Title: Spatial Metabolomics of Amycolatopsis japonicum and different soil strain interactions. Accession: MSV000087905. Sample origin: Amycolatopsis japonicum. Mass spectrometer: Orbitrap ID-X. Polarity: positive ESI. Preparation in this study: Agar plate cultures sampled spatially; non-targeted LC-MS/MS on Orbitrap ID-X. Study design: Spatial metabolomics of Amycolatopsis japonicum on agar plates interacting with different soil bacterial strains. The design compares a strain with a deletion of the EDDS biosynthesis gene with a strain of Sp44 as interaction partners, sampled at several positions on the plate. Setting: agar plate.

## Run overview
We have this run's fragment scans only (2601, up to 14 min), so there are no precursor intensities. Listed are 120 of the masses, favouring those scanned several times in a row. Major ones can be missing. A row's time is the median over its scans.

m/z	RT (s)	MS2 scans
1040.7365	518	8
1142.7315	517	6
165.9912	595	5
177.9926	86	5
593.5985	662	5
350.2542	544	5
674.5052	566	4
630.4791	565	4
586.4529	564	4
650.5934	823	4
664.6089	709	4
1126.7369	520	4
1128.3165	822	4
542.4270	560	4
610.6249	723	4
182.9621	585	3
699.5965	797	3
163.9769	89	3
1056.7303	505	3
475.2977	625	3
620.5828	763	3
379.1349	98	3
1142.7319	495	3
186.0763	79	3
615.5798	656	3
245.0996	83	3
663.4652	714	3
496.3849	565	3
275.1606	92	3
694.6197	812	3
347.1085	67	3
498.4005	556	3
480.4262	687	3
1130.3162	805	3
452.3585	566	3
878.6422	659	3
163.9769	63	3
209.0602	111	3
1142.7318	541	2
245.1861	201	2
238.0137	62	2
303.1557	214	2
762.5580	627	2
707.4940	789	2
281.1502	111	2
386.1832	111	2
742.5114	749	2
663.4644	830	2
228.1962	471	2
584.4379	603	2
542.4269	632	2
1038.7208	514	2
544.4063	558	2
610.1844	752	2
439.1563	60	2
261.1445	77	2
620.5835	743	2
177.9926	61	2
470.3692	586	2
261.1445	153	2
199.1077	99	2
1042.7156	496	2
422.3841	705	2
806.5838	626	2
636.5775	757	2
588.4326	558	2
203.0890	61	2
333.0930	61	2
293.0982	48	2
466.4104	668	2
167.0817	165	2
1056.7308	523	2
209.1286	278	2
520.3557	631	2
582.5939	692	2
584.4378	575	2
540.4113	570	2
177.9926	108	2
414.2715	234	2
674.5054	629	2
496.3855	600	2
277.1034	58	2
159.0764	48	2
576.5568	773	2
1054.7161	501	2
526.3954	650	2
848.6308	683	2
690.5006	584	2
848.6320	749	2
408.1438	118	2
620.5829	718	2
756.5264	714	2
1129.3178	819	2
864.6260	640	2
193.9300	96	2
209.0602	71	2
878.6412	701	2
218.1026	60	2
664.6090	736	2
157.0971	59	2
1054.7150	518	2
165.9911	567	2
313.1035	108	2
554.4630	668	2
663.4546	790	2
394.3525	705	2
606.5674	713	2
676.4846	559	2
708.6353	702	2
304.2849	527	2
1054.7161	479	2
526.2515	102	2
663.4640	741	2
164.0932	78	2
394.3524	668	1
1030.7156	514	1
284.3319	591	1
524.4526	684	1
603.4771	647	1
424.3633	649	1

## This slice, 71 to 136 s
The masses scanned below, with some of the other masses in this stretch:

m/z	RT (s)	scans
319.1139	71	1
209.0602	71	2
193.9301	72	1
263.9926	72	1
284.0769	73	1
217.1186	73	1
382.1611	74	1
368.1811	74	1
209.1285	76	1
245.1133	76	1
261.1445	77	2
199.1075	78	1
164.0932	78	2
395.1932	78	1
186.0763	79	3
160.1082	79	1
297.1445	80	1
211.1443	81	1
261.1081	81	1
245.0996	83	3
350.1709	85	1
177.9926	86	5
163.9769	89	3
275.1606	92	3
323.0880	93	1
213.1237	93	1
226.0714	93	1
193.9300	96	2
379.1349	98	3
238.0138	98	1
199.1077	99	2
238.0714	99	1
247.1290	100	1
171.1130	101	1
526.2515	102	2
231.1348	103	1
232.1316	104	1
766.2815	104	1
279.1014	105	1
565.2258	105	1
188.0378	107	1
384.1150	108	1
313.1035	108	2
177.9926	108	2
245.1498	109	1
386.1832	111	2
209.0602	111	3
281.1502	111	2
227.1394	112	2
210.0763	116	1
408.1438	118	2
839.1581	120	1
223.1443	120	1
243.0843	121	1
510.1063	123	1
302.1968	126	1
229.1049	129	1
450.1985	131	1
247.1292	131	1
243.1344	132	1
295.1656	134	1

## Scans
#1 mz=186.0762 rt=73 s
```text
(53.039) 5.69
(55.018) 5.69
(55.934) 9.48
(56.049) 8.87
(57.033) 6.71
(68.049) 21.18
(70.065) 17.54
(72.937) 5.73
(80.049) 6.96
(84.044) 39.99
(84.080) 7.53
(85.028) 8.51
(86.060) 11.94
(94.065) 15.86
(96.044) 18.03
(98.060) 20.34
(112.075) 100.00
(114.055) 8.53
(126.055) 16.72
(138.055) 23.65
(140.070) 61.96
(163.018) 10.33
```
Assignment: The ion is C8H12NO4+.
Peaks:
53.039 = C4H5+
55.018 = C3H3O+
56.049 = C3H6N+
57.033 = C3H5O+
68.049 = C4H6N+
70.065 = C4H8N+
80.049 = C5H6N+
84.044 = C4H6NO+
84.080 = C5H10N+
85.028 = C4H5O2+
86.060 = C4H8NO+
94.065 = C6H8N+ (loss of C2H4O4)
96.044 = C5H6NO+ (loss of C3H6O3)
98.060 = C5H8NO+ (loss of C3H4O3)
112.075 = C6H10NO+ (loss of C2H2O3)
114.055 = C5H8NO2+ (loss of C3H4O2)
126.055 = C6H8NO2+ (loss of C2H4O2)
138.055 = C7H8NO2+ (loss of CH4O2)
140.070 = C7H10NO2+ (loss of CH2O2)

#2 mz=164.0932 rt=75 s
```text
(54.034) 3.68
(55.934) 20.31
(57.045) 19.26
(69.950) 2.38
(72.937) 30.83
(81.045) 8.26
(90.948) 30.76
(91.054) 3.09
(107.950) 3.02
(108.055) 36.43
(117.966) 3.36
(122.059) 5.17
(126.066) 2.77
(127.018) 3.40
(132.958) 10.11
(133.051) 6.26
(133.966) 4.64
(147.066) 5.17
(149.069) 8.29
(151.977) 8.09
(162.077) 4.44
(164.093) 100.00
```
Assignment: The ion is C7H10N5+. This scan alone may not settle the call.

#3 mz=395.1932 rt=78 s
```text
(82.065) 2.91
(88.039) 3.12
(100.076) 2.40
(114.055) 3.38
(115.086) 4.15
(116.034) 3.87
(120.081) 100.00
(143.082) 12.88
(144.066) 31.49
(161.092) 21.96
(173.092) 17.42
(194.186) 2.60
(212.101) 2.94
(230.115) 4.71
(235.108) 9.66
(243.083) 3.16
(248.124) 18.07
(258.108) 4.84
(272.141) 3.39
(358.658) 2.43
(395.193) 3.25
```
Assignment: Likely formula C18H26N4O6 ([M+H]+, ion C18H27N4O6+). Class: Carboxylic acids and derivatives.
Peaks:
115.086 = C5H11N2O+
120.081 = C8H10N+
143.082 = C6H11N2O2+
144.066 = C6H10NO3+
161.092 = C6H13N2O3+
173.092 = C7H13N2O3+
235.108 = C12H15N2O3+
248.124 = C9H18N3O5+
258.108 = C10H16N3O5+
395.193 = precursor

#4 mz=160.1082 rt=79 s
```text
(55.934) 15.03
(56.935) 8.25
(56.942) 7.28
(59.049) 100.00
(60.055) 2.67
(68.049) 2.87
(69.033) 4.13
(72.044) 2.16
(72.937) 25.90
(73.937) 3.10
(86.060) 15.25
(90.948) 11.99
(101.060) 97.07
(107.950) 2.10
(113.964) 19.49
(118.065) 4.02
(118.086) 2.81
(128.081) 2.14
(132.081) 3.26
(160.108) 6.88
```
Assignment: Likely formula C6H13N3O2 ([M+H]+, ion C6H14N3O2+). Class: Carboxylic acids and derivatives.
Peaks:
59.049 = C3H7O+
69.033 = C4H5O+ (loss of C2H9N3O)
86.060 = C4H8NO+ (loss of C2H6N2O)
101.060 = C5H9O2+ (loss of CH5N3)
160.108 = precursor
Possible structures for C6H13N3O2 [M+H]+ (probability):
Guanidinobutyric acid methyl ester, COC(=O)CCCNC(=N)N 47%
not listed 53%

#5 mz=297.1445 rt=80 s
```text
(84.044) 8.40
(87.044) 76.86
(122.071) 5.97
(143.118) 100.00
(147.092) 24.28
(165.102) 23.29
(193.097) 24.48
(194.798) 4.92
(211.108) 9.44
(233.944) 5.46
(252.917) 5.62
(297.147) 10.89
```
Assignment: Tentative formulas, best first: C14H21N2O5+ 0.72. If right, neutral C14H20N2O5, [M+H]+. Under C14H21N2O5+: fragment formulas: 211.108 C10H15N2O3+, 193.097 C10H13N2O2+, 165.102 C9H13N2O+, 147.092 C9H11N2+, 143.118 C7H15N2O+, 87.044 C4H7O2+, 84.044 C4H6NO+. Losses from the precursor: C5H8O4 to 165.102.

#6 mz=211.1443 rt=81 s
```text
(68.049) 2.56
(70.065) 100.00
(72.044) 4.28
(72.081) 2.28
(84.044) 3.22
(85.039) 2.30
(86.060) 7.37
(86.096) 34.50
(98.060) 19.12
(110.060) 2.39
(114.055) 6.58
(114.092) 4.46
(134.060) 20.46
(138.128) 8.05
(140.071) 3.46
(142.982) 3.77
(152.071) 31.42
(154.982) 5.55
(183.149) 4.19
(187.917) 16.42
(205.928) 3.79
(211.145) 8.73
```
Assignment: C11H18N2O2, [M+H]+: Cyclo(proline-leucine) or an isomer (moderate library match). CC(C)CC1NC(=O)C2CCCN2C1=O. Belongs to Carboxylic acids and derivatives.
Peaks:
70.065 = C4H8N+
72.044 = C3H6NO+
86.096 = C5H12N+
98.060 = C5H8NO+
114.092 = C6H12NO+ (loss of C5H7NO)
138.128 = C9H16N+ (loss of C2H3NO2)
183.149 = C10H19N2O+ (loss of CO)
211.145 = precursor

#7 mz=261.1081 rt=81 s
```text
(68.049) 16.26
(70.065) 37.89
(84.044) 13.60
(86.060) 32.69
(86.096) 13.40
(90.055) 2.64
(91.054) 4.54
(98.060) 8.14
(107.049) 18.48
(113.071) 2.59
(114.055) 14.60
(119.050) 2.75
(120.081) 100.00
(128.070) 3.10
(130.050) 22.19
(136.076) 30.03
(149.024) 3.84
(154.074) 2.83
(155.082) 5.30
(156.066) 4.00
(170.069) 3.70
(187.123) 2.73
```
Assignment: Likely formula C10H16N2O6 ([M+H]+, ion C10H17N2O6+). Class: Carboxylic acids and derivatives.
Peaks:
68.049 = C4H6N+
70.065 = C4H8N+
84.044 = C4H6NO+
86.060 = C4H8NO+
86.096 = C5H12N+
91.054 = C7H7+
98.060 = C5H8NO+
107.049 = C7H7O+
114.055 = C5H8NO2+
120.081 = C8H10N+
130.050 = C5H8NO3+
136.076 = C8H10NO+
155.082 = C7H11N2O2+
156.066 = C7H10NO3+

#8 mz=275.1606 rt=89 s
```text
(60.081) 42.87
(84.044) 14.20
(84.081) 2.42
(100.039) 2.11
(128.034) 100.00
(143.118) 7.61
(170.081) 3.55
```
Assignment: Ion formula probably C12H23N2O5+.
Peaks:
60.081 = C3H10N+
84.044 = C4H6NO+
128.034 = C5H6NO3+
143.118 = C7H15N2O+

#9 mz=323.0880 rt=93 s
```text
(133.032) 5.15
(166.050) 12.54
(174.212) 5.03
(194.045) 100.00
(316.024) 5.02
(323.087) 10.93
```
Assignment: Ion formula probably C14H15N2O7+.
Peaks:
166.050 = C8H8NO3+
194.045 = C9H8NO4+
323.087 = precursor

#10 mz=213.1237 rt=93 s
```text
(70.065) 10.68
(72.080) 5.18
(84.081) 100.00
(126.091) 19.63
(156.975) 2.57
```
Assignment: Likely formula C10H16N2O3 ([M+H]+, ion C10H17N2O3+). Class: Carboxylic acids and derivatives.
Peaks:
70.065 = C4H8N+
72.080 = C4H10N+
84.081 = C5H10N+
126.091 = C7H12NO+ (loss of C3H5NO2)

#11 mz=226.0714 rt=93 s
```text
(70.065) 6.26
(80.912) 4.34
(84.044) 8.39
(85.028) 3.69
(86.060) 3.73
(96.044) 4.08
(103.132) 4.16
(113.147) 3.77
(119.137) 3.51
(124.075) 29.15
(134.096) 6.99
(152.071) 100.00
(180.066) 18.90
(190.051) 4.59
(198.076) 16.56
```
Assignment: The ion is C10H12NO5+. Class: Carboxylic acids and derivatives.
Peaks:
70.065 = C4H8N+
84.044 = C4H6NO+
96.044 = C5H6NO+
124.075 = C7H10NO+
152.071 = C8H10NO2+ (loss of C2H2O3)
180.066 = C9H10NO3+ (loss of CH2O2)
198.076 = C9H12NO4+ (loss of CO)

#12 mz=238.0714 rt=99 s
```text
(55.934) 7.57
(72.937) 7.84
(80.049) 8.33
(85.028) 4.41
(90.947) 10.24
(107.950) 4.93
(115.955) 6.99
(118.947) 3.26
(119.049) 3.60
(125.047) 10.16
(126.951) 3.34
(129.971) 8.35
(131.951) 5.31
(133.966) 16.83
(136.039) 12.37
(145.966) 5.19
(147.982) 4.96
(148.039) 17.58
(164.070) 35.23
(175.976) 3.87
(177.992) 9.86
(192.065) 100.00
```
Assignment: Likely formula C11H11NO5 ([M+H]+, ion C11H12NO5+). Class: Carboxylic acids and derivatives.
Peaks:
80.049 = C5H6N+
85.028 = C4H5O2+
125.047 = C6H7NO2+•
136.039 = C7H6NO2+
148.039 = C8H6NO2+ (loss of C3H6O3)
164.070 = C9H10NO2+ (loss of C2H2O3)
192.065 = C10H10NO3+ (loss of CH2O2)

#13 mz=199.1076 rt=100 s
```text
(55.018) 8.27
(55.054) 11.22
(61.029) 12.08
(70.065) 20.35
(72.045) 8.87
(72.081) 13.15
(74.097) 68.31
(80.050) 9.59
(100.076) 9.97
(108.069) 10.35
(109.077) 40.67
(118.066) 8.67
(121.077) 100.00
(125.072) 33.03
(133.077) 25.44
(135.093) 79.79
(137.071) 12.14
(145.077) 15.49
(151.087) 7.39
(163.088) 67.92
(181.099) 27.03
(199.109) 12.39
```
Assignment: Likely formula C9H14N2O3 ([M+H]+, ion C9H15N2O3+). Class: Diazines. This scan alone may not settle the call.
Peaks:
55.018 = C3H3O+
55.054 = C4H7+
61.029 = C2H5O2+
70.065 = C4H8N+
72.045 = C3H6NO+
72.081 = C4H10N+
74.097 = C4H12N+
80.050 = C5H6N+
100.076 = C5H10NO+ (loss of C4H5NO2)
108.069 = C6H8N2+•
109.077 = C6H9N2+ (loss of C3H6O3)
121.077 = C7H9N2+ (loss of C2H6O3)
125.072 = C6H9N2O+ (loss of C3H6O2)
137.071 = C7H9N2O+ (loss of C2H6O2)
151.087 = C8H11N2O+ (loss of CH4O2)
199.109 = precursor
Possible structures for C9H14N2O3 [M+H]+ (probability):
4-(6-methylpyrazin-2-yl)butane-1,2,3-triol, Cc1cncc(CC(O)C(O)CO)n1 15%
2-Methyl-3-(2',3',4'-trihydroxybutyl)pyrazine, Cc1nccnc1CC(O)C(O)CO 12%
not listed 73%

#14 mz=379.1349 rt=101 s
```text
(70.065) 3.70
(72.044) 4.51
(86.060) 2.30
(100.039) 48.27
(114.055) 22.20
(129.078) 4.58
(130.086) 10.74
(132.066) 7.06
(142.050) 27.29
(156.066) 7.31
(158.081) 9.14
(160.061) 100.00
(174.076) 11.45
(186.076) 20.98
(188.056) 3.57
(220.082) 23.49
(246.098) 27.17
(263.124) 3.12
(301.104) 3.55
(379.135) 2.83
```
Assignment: Likely formula C14H22N2O10 ([M+H]+, ion C14H23N2O10+). Class: Carboxylic acids and derivatives.
Peaks:
72.044 = C3H6NO+
100.039 = C4H6NO2+
114.055 = C5H8NO2+
130.086 = C6H12NO2+
132.066 = C5H10NO3+
142.050 = C6H8NO3+
156.066 = C7H10NO3+
158.081 = C7H12NO3+
160.061 = C6H10NO4+
174.076 = C7H12NO4+
186.076 = C8H12NO4+
220.082 = C8H14NO6+
246.098 = C10H16NO6+
379.135 = precursor

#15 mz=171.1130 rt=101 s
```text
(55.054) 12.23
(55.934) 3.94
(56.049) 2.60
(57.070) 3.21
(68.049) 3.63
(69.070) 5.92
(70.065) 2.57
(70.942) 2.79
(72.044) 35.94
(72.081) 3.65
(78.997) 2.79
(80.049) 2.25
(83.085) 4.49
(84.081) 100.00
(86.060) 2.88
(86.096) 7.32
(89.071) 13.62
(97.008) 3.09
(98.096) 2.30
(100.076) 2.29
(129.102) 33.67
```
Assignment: Likely formula C8H14N2O2 ([M+H]+, ion C8H15N2O2+).
Peaks:
55.054 = C4H7+
69.070 = C5H9+
72.044 = C3H6NO+ (loss of C5H9NO)
83.085 = C6H11+ (loss of C2H4N2O2)
84.081 = C5H10N+ (loss of C3H5NO2)
86.096 = C5H12N+ (loss of C3H3NO2)
89.071 = C3H9N2O+ (loss of C5H6O)
129.102 = C6H13N2O+ (loss of C2H2O)

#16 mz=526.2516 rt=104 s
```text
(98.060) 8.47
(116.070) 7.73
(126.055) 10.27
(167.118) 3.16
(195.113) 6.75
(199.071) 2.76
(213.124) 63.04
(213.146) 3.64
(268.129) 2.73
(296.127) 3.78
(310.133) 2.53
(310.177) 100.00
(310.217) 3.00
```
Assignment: Likely formula C23H35N5O9 ([M+H]+, ion C23H36N5O9+). Class: Polypeptides.
Peaks:
98.060 = C5H8NO+
116.070 = C5H10NO2+
126.055 = C6H8NO2+
195.113 = C10H15N2O2+
213.124 = C10H17N2O3+
310.177 = C17H26O5+•
Possible structures for C23H35N5O9 [M+H]+ (probability):
CC(O)C(NC(=O)C(N)CC(=O)O)C(=O)N1CCCC1C(=O)N1CCCC1C(=O)N1CCCC1C(=O)O (in silico) 7%
NC(CCC(=O)O)C(=O)NC(CO)C(=O)N1CCCC1C(=O)N1CCCC1C(=O)N1CCCC1C(=O)O 3%
NC(CO)C(=O)NC(CCC(=O)O)C(=O)N1CCCC1C(=O)N1CCCC1C(=O)N1CCCC1C(=O)O (in silico) 3%
not listed 87%

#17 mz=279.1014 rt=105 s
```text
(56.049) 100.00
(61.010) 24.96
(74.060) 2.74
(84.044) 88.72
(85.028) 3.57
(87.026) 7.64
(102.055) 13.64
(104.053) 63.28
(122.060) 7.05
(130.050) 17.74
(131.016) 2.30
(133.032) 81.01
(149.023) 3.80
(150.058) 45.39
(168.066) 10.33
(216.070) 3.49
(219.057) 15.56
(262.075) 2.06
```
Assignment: Neutral formula C10H18N2O5S ([M+H]+); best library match gamma-Glutamylmethionine, SMILES CSCCC(N=C(O)CCC(N)C(=O)O)C(=O)O. A positional isomer or stereoisomer could give the same spectrum. Belongs to Organic acids and derivatives > Carboxylic acids and derivatives.
Peaks:
56.049 = C3H6N+
61.010 = C2H5S+
84.044 = C4H6NO+
87.026 = C4H7S+
102.055 = C4H8NO2+ from *CCC(N)C(=O)O
104.053 = C4H10NS+
122.060 = C7H8NO+
130.050 = C5H8NO3+
133.032 = C5H9O2S+ from *C(CCSC)C(=O)O
149.023 = C8H5O3+
150.058 = C5H12NO2S+
168.066 = C8H10NO3+

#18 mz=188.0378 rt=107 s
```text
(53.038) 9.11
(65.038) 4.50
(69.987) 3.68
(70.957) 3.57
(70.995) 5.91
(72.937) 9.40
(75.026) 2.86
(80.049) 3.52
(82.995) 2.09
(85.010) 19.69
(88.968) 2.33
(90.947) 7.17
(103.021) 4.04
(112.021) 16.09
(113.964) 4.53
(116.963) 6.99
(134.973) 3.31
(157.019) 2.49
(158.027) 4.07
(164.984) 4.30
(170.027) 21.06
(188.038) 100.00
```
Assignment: Likely formula C7H9NO3S ([M+H]+, ion C7H10NO3S+). Class: Azoles.
Peaks:
53.038 = C4H5+
65.038 = C5H5+
70.995 = C3H3S+
75.026 = C3H7S+
80.049 = C5H6N+
82.995 = C4H3S+
85.010 = C4H5S+
88.968 = C2HO2S+ (loss of C5H9NO)
103.021 = C4H7OS+ (loss of C3H3NO2)
112.021 = C5H6NS+ (loss of C2H4O3)
113.964 = C3NO2S+ (loss of C4H10O)
116.963 = C3HO3S+ (loss of C4H9N)
157.019 = C6H7NO2S+•
158.027 = C6H8NO2S+ (loss of CH2O)
170.027 = C7H8NO2S+ (loss of H2O)
188.038 = precursor
Possible structures for C7H9NO3S [M+H]+ (probability):
5-(2-hydroxyethyl)-4-methyl-1,3-thiazole-2-carboxylic acid, Cc1nc(C(=O)O)sc1CCO 19%
not listed 81%

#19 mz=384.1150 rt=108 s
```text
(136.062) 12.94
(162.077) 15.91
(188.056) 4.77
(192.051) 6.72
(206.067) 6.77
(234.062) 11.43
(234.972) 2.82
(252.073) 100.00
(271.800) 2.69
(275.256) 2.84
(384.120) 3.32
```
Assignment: [M+H]+ of S-N6-succinyladenosine (C14H17N5O8); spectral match. c12ncnc(NC(CC(=O)O)C(=O)O)c1ncn2C1OC(CO)C(O)C1O. Belongs to Nucleosides, nucleotides, and analogues / Purine nucleosides.
Peaks:
136.062 = C5H6N5+ protonated adenine
162.077 = C7H8N5+
188.056 = C8H6N5O+
206.067 = C8H8N5O2+
234.062 = C9H8N5O3+
252.073 = C9H10N5O4+ from *n1cnc2c(NC(CC(=O)O)C(=O)O)ncnc21

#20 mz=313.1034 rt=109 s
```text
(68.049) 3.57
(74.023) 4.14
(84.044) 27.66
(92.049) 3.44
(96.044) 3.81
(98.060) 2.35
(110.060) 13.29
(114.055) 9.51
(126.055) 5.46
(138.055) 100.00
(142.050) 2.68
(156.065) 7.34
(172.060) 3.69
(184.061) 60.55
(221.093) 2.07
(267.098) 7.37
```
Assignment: The ion is C13H17N2O7+. Class: Carboxylic acids and derivatives.
Peaks:
74.023 = C2H4NO2+
84.044 = C4H6NO+
110.060 = C6H8NO+
114.055 = C5H8NO2+
126.055 = C6H8NO2+
138.055 = C7H8NO2+
156.065 = C7H10NO3+
184.061 = C8H10NO4+
267.098 = C12H15N2O5+ (loss of CH2O2)

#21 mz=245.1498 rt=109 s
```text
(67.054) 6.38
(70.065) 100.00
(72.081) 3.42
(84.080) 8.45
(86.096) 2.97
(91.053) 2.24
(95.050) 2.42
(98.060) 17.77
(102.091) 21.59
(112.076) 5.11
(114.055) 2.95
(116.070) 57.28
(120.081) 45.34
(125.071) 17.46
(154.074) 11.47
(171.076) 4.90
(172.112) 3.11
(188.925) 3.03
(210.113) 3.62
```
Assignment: Likely formula C11H20N2O4 ([M+H]+, ion C11H21N2O4+). Class: Carboxylic acids and derivatives.
Peaks:
67.054 = C5H7+
70.065 = C4H8N+
84.080 = C5H10N+
98.060 = C5H8NO+
102.091 = C5H12NO+
112.076 = C6H10NO+
116.070 = C5H10NO2+
120.081 = C8H10N+
125.071 = C6H9N2O+
154.074 = C7H10N2O2+•
171.076 = C7H11N2O3+ (loss of C4H10O)

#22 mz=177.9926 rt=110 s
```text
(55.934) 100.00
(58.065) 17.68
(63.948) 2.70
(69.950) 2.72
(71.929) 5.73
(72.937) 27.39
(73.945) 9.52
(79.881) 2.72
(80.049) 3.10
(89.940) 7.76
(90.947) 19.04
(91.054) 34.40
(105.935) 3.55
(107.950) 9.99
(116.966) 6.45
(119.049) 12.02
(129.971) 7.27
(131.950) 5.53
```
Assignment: Reads as inorganic or metal-containing ion.

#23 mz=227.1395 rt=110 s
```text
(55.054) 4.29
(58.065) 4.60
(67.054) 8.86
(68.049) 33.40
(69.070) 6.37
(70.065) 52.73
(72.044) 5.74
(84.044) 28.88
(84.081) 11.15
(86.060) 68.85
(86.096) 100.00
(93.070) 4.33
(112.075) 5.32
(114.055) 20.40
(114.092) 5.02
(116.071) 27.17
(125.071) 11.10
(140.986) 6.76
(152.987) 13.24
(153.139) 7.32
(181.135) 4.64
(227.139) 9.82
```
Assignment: Likely formula C11H18N2O3 ([M+H]+, ion C11H19N2O3+). Class: Carboxylic acids and derivatives.
Peaks:
55.054 = C4H7+
58.065 = C3H8N+
67.054 = C5H7+
68.049 = C4H6N+
69.070 = C5H9+
70.065 = C4H8N+
72.044 = C3H6NO+
84.044 = C4H6NO+
84.081 = C5H10N+
86.060 = C4H8NO+
86.096 = C5H12N+
93.070 = C7H9+
112.075 = C6H10NO+
114.055 = C5H8NO2+
114.092 = C6H12NO+
116.071 = C5H10NO2+
125.071 = C6H9N2O+
153.139 = C9H17N2+ (loss of C2H2O3)
227.139 = precursor
Possible structures for C11H18N2O3 [M+H]+ (probability):
CC(C)CC1NC(=O)C2C(O)CCN2C1=O 9%
cyclo(2-Hydroxy-Pro-Leu), CC(C)CC1NC(=O)C2(O)CCCN2C1=O 7%
not listed 84%

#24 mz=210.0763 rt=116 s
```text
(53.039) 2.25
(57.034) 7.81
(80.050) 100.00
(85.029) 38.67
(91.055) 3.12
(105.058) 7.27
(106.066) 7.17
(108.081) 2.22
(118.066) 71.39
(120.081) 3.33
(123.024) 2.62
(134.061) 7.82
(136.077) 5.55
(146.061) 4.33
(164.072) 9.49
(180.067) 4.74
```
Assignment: The ion is C10H12NO4+.
Peaks:
57.034 = C3H5O+
80.050 = C5H6N+
85.029 = C4H5O2+
106.066 = C7H8N+
118.066 = C8H8N+ (loss of C2H4O4)
146.061 = C9H8NO+ (loss of CH2O2 + H2O)

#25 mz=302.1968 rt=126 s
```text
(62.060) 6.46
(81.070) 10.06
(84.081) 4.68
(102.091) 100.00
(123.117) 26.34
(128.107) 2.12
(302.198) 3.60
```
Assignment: Tentatively CC1(C)CC(OC(=O)CCC(=O)O)CC(C)(C)N1CCO (C15H27NO5, [M+H]+).
Peaks:
62.060 = C2H8NO+
81.070 = C6H9+
84.081 = C5H10N+
102.091 = C5H12NO+
123.117 = C9H15+
302.198 = precursor
Possible structures for C15H27NO5 [M+H]+ (probability):
CC1(C)CC(OC(=O)CCC(=O)O)CC(C)(C)N1CCO 65%
CC1(C)CC(O)CC(C)(C)N1CCOC(=O)CCC(=O)O 5%
CCON1C(C)(C)CC(OC(=O)CCC(=O)O)CC1(C)C 4%
CC(O)N1C(C)(C)CC(OC(=O)CCC(=O)O)CC1(C)C 3%
not listed 23%

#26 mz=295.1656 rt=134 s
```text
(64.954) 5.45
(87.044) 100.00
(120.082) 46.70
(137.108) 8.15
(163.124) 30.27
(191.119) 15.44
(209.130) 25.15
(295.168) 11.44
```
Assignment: Ion formula probably C15H23N2O4+. This scan alone may not settle the call.
Peaks:
87.044 = C4H7O2+
120.082 = C8H10N+

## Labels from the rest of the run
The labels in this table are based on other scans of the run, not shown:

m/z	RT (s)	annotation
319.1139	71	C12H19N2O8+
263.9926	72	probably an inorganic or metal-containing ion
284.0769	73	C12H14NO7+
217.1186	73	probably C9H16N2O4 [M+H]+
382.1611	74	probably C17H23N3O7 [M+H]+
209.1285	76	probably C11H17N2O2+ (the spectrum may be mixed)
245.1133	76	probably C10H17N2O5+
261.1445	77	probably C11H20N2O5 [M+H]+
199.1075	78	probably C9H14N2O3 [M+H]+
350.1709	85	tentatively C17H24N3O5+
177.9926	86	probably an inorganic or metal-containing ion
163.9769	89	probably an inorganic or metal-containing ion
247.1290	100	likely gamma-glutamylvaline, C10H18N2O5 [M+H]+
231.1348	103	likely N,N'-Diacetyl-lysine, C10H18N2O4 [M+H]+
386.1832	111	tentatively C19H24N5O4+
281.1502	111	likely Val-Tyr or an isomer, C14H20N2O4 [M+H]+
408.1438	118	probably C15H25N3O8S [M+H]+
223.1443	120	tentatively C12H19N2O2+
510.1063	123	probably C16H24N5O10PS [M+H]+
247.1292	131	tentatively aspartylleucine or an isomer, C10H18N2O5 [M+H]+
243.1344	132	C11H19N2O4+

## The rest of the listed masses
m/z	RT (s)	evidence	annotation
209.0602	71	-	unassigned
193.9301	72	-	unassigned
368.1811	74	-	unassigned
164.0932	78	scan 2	probably C7H10N5+
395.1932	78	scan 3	probably C18H26N4O6 [M+H]+
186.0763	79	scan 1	C8H12NO4+
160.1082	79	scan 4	probably C6H13N3O2 [M+H]+
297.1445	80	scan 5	unassigned
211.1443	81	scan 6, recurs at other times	tentatively Cyclo(proline-leucine) or an isomer, C11H18N2O2 [M+H]+ (perhaps background, or a peak's tail)
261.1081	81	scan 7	probably C10H16N2O6 [M+H]+
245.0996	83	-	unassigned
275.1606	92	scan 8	tentatively C12H23N2O5+
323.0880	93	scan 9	tentatively C14H15N2O7+
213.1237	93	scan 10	probably C10H16N2O3 [M+H]+
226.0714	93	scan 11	C10H12NO5+
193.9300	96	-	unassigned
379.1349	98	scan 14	probably C14H22N2O10 [M+H]+
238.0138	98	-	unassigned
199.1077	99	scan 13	probably C9H14N2O3 [M+H]+
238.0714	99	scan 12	probably C11H11NO5 [M+H]+
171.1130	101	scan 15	probably C8H14N2O2 [M+H]+
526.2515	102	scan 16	probably C23H35N5O9 [M+H]+
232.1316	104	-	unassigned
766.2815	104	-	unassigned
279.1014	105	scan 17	putatively gamma-Glutamylmethionine, C10H18N2O5S [M+H]+
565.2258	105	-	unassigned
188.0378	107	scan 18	probably C7H9NO3S [M+H]+
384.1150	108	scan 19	putatively S-N6-succinyladenosine, C14H17N5O8 [M+H]+
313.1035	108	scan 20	C13H17N2O7+
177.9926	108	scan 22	probably an inorganic or metal-containing ion
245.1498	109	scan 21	probably C11H20N2O4 [M+H]+
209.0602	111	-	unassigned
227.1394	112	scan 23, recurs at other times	probably C11H18N2O3 [M+H]+ (perhaps background, or a peak's tail)
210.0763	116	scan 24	C10H12NO4+
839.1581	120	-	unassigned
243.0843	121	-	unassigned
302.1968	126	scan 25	tentatively CC1(C)CC(OC(=O)CCC(=O)O)CC(C)(C)N1CCO, C15H27NO5 [M+H]+, usually a lab contaminant
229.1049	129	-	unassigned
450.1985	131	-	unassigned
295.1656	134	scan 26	tentatively C15H23N2O4+